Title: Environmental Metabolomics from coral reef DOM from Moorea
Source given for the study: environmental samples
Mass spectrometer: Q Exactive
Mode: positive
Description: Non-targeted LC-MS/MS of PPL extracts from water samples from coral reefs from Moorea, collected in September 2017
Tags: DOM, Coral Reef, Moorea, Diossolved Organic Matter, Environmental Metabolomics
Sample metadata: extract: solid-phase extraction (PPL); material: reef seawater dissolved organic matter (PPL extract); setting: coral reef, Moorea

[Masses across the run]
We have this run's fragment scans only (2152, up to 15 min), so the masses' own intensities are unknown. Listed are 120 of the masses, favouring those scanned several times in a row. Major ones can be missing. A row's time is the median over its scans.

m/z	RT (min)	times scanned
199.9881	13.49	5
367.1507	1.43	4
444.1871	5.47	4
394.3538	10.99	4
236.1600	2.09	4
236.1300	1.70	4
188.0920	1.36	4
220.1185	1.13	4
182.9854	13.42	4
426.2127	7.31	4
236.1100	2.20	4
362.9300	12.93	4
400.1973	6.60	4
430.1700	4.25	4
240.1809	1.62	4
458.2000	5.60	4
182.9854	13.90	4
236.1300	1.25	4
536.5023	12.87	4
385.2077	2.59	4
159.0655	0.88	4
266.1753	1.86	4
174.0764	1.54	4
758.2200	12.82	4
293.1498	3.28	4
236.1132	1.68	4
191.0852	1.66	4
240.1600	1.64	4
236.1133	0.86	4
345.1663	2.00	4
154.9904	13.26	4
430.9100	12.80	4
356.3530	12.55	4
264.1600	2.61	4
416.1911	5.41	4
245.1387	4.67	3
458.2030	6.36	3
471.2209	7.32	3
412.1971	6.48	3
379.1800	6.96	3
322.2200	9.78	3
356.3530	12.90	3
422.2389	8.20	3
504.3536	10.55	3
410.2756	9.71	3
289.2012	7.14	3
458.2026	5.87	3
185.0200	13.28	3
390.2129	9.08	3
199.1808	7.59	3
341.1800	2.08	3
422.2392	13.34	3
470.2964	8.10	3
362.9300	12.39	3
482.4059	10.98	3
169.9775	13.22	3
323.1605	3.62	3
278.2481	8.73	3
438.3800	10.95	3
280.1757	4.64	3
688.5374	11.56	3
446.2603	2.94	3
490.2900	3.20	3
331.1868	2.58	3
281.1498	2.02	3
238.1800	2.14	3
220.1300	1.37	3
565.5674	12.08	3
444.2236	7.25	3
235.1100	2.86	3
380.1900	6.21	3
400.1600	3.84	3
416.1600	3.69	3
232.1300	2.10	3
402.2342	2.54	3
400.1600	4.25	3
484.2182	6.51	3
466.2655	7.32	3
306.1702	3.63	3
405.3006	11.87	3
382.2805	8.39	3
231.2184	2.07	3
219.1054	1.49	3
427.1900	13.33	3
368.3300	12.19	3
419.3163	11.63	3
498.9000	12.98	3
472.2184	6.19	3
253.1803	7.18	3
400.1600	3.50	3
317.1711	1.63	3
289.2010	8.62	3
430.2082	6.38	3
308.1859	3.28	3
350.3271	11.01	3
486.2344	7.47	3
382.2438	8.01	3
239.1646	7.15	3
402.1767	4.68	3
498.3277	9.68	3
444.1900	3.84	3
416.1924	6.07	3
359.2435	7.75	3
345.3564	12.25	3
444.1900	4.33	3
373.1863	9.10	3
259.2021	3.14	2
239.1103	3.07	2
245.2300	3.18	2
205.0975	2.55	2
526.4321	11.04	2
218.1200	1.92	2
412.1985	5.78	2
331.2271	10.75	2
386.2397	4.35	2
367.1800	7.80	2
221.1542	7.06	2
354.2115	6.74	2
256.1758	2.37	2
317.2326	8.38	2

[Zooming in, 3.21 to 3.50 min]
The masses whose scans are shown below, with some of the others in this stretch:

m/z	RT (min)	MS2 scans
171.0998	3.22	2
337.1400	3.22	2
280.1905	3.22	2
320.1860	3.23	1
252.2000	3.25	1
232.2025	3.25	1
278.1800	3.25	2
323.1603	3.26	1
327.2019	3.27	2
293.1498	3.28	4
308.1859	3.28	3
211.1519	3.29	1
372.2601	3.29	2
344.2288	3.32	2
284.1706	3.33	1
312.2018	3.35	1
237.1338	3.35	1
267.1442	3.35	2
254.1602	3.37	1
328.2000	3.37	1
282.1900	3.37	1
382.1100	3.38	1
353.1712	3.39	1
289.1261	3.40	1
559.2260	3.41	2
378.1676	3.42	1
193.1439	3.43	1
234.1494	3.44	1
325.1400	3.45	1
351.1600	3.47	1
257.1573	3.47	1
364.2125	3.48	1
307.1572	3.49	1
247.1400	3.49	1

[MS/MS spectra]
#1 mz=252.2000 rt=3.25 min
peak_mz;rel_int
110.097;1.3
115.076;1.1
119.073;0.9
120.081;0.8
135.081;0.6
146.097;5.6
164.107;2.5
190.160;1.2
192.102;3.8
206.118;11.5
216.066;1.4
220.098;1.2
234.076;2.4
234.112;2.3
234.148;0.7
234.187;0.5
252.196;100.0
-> Unassigned.

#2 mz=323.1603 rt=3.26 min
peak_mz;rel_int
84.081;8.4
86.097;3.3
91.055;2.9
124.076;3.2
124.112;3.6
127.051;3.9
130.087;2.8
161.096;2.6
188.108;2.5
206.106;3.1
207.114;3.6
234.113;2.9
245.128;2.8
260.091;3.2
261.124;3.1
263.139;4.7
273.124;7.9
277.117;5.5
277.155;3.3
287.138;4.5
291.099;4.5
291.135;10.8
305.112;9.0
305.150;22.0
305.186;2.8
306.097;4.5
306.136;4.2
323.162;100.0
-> Precursor loses H2O to 305.150, CH4O to 291.135, C2H6O to 277.117, C2H4O2 to 263.139. Fragments: 305.150 C16H21N2O4+, 291.135 C15H19N2O4+, 273.124 C15H17N2O3+, 84.081 C5H10N+. Best ion formula, uncertain: C16H23N2O5+. Estimated probability 0.89.

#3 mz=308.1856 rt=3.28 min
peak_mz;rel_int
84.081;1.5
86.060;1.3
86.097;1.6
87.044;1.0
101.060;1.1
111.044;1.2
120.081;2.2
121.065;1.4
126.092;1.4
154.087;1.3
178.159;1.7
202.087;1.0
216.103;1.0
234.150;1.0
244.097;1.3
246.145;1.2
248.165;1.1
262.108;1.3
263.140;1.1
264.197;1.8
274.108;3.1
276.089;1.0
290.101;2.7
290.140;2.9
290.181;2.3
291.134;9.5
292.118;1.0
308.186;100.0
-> Precursor loses C2H4O2 to 248.165. The ion is C17H26NO4+. A better scan would help confirm this.

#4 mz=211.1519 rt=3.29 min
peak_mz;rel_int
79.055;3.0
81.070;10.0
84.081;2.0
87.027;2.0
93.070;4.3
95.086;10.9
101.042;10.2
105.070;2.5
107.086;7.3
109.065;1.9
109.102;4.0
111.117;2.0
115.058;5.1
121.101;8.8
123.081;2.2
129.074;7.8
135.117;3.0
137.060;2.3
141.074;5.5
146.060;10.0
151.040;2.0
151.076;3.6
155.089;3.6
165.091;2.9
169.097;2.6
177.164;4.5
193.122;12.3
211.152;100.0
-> Precursor loses H2S to 177.164, C4H8 to 155.089. By mass alone: 121.101 C9H13+, 107.086 C8H11+, 95.086 C7H11+, 93.070 C7H9+, 81.070 C6H9+.

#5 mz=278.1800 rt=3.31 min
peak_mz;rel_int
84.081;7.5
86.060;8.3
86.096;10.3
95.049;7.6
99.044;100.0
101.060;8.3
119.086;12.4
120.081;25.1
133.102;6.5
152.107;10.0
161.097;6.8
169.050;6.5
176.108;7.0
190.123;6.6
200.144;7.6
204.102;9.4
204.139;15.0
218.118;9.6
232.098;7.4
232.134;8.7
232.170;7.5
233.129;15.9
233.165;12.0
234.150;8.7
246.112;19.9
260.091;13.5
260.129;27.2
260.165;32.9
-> By mass alone: 101.060 C5H9O2+, 86.096 C5H12N+, 86.060 C4H8NO+, 84.081 C5H10N+.

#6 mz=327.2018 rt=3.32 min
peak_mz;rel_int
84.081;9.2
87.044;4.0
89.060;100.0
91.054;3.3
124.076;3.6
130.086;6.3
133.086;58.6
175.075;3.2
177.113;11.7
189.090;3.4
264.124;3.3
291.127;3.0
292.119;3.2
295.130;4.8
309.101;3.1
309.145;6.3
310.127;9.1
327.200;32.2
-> [M+H]+ of C14H30O8; a weak lead is heptaethylene glycol, OCCOCCOCCOCCOCCOCCOCCO or something close to it. Estimated probability 0.68.
Chance of each structure for C14H30O8 [M+H]+: heptaethylene glycol, OCCOCCOCCOCCOCCOCCOCCO, p=0.14; not listed, p=0.86

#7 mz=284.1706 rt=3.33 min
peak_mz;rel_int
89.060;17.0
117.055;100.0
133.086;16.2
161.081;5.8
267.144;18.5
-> Precursor loses NH3 to 267.144. [M+NH4]+ of C11H22O7; best candidate, uncertain: COC(=O)COCCOCCOCCOCCO. Estimated probability 0.69.
Chance of each structure for C11H22O7 [M+NH4]+: COC(=O)COCCOCCOCCOCCO, p=0.69; not listed, p=0.31

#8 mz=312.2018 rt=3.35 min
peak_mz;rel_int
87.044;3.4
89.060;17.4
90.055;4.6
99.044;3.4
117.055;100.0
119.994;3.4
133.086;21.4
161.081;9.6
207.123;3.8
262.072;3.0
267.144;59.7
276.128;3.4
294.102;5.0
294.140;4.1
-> Precursor loses C2H7N to 267.144. Peaks explained: 267.144 C11H23O7+, 161.081 C7H13O4+, 133.086 C6H13O3+, 117.055 C5H9O3+, 89.060 C4H9O2+. Ion C13H30NO7+, likely [M+NH4]+ of C13H26O7; structure open. Estimated probability 0.76.

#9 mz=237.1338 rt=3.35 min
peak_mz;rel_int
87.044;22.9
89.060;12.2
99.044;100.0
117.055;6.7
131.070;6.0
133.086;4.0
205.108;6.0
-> The ion is C10H21O6+. Estimated probability 1.00. Class: Carboxylic acids and derivatives.

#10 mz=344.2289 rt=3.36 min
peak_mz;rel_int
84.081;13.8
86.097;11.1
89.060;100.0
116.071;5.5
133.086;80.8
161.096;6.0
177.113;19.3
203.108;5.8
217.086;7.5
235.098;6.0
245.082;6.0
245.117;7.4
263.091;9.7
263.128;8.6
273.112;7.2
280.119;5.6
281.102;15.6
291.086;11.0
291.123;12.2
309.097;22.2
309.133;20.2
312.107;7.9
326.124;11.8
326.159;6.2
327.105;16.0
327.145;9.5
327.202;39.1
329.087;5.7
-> Comes out with scan 6, and the two masses fit one molecule, C14H30O8, as [M+H]+ there and [M+NH4]+ here. Precursor loses NH3 to 327.202. Likely heptaethylene glycol, OCCOCCOCCOCCOCCOCCOCCO or a close isomer (C14H30O8, [M+NH4]+). Estimated probability 0.88.
Chance of each structure for C14H30O8 [M+NH4]+: heptaethylene glycol, OCCOCCOCCOCCOCCOCCOCCO, p=0.14; not listed, p=0.86

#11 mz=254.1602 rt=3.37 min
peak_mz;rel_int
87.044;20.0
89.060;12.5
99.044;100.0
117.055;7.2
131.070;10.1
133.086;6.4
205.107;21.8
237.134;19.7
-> Assigned product ions: 237.134 C10H21O6+, 205.107 C9H17O5+, 131.070 C6H11O3+, 99.044 C5H7O2+, 89.060 C4H9O2+, 87.044 C4H7O2+. The ion is C10H24NO6+. Estimated probability 1.00.

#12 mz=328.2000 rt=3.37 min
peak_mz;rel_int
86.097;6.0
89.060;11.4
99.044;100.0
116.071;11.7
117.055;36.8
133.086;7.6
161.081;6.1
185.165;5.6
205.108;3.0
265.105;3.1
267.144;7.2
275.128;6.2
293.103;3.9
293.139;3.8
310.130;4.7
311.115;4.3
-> By mass alone: 133.086 C6H13O3+, 117.055 C5H9O3+, 116.071 C5H10NO2+, 99.044 C5H7O2+, 89.060 C4H9O2+.

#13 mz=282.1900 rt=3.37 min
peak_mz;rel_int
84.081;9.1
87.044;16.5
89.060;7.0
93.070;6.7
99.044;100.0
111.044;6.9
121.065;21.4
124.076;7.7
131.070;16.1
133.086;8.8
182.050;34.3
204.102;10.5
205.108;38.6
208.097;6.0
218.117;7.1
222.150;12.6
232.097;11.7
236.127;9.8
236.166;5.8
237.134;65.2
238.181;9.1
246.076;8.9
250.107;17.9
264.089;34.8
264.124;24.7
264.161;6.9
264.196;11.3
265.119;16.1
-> By mass alone: 133.086 C6H13O3+, 124.076 C7H10NO+, 121.065 C8H9O+, 89.060 C4H9O2+, 84.081 C5H10N+.

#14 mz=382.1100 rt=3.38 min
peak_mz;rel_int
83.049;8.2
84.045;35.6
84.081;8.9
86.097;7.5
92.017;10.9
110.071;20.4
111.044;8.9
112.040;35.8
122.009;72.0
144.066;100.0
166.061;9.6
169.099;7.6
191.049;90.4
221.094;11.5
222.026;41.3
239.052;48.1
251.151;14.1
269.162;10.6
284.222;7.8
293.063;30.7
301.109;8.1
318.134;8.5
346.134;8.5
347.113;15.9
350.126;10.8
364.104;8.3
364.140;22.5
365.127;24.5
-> Peaks explained: 239.052 C7H15N2O3S2+, 222.026 C7H12NO3S2+, 191.049 C6H11N2O3S+, 144.066 C6H10NO3+, 112.040 C5H6NO2+, 84.045 C4H6NO+. Ion C13H24N3O6S2+, likely [M+H]+ of C13H23N3O6S2; structure open. Estimated probability 0.93. Class: Carboxylic acids and derivatives.

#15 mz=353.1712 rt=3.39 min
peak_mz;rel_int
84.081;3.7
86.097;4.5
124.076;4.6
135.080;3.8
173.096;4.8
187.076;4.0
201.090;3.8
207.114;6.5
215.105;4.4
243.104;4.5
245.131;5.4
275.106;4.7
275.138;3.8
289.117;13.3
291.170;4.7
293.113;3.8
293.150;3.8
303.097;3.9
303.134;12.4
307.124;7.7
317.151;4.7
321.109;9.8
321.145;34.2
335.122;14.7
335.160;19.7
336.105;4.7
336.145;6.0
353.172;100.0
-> Precursor loses NH3 to 336.145, H2O to 335.160, CH4O to 321.145, C6H10O4 to 207.114. Best ion formula, uncertain: C17H25N2O6+. A better scan would help confirm this. Estimated probability 0.78.

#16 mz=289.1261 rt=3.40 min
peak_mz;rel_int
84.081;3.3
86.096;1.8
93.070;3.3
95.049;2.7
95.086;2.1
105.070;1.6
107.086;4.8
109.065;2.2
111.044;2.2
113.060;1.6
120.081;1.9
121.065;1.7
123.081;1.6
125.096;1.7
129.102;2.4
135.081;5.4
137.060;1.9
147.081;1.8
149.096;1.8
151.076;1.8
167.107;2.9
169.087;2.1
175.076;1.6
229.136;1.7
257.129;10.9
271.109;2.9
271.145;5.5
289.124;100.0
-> Appears at about the same time as scan 7, and the two masses fit one molecule, C11H22O7, as [M+NH4]+ there and [M+Na]+ here. Without that clue: By mass alone: 135.081 C9H11O+, 107.086 C8H11+, 95.049 C6H7O+, 93.070 C7H9+, 84.081 C5H10N+. Often a marker: 84.081 (lysine or pipecolate immonium); isomers are possible.

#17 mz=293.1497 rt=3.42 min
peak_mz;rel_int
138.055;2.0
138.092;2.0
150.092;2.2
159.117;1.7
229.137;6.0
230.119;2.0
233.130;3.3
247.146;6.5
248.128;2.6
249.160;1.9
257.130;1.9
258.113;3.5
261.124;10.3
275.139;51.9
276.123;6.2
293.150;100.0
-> The ion is C15H21N2O4+. Estimated probability 1.00.

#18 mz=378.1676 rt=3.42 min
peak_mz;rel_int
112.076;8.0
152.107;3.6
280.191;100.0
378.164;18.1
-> Precursor loses H3PO4 to 280.191. By mass alone: 112.076 C6H10NO+.

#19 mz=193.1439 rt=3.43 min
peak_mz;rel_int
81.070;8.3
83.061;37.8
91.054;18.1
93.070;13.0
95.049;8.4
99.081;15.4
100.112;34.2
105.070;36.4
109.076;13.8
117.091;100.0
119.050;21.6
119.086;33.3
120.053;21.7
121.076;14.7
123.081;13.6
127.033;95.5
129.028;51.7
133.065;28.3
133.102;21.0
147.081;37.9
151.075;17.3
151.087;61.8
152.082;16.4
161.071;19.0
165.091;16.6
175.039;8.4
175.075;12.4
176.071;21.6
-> The ion is C9H21O4+. A better scan would help confirm this.

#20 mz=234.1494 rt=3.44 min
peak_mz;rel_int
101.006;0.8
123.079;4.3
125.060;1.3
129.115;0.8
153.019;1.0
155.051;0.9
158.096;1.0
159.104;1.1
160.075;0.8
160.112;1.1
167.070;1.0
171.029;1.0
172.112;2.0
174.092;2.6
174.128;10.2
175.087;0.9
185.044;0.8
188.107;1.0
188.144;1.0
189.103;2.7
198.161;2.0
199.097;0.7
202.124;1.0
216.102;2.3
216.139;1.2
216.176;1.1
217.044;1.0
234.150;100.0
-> The ion is C14H20NO2+. Estimated probability 0.99.

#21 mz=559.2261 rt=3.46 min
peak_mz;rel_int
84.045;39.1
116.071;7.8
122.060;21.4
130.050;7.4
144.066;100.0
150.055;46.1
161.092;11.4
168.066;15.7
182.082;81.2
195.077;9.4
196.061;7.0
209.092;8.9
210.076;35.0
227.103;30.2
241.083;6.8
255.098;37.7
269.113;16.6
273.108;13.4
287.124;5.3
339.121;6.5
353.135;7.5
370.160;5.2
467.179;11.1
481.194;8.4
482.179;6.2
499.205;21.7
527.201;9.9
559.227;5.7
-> Ion C23H35N4O12+, likely [M+H]+ of C23H34N4O12; structure open. Estimated probability 0.90.

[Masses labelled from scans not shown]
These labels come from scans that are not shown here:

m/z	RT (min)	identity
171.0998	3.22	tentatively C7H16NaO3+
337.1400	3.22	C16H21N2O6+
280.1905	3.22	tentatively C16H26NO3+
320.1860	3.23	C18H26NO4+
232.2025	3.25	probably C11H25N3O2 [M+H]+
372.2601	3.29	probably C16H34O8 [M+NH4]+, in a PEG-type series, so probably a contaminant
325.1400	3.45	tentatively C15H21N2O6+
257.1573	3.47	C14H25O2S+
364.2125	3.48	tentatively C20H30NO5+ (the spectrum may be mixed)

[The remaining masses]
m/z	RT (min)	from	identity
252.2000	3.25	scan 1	unknown
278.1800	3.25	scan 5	unknown
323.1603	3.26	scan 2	tentatively C16H23N2O5+
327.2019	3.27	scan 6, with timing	probably [M+H]+ of the molecule that gives 344.2288 (likely heptaethylene glycol or an isomer), usually a lab contaminant
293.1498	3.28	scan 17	C15H21N2O4+
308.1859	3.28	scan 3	probably C17H26NO4+
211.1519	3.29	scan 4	unknown
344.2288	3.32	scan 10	likely heptaethylene glycol or an isomer, C14H30O8 [M+NH4]+, usually a lab contaminant
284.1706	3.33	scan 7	tentatively COC(=O)COCCOCCOCCOCCO, C11H22O7 [M+NH4]+, usually a lab contaminant
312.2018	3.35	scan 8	probably C13H26O7 [M+NH4]+, in a PEG-type series, so probably a contaminant
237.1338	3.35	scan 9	C10H21O6+, in a PEG-type series, so probably a contaminant
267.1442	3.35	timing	probably [M+H]+ of the molecule that gives 284.1706 (tentatively COC(=O)COCCOCCOCCOCCO), usually a lab contaminant
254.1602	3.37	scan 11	C10H24NO6+, in a PEG-type series, so probably a contaminant
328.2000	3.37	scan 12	unknown
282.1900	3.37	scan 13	unknown
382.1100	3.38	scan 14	probably C13H23N3O6S2 [M+H]+
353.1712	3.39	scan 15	tentatively C17H25N2O6+
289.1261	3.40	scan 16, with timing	probably [M+Na]+ of the molecule that gives 284.1706 (tentatively COC(=O)COCCOCCOCCOCCO), usually a lab contaminant
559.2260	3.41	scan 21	probably C23H34N4O12 [M+H]+
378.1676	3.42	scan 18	unknown
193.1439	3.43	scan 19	probably C9H21O4+
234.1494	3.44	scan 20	C14H20NO2+
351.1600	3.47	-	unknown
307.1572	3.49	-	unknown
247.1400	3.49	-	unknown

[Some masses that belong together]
- At 3.32 min, 2 masses probably come from one molecule, likely heptaethylene glycol or an isomer (C14H30O8), usually a lab contaminant: 344.2288 [M+NH4]+ and 327.2019 [M+H]+.
- At 3.33 min, 3 masses probably come from one molecule, tentatively COC(=O)COCCOCCOCCOCCO (C11H22O7), usually a lab contaminant: 284.1706 [M+NH4]+, 267.1442 [M+H]+ and 289.1261 [M+Na]+.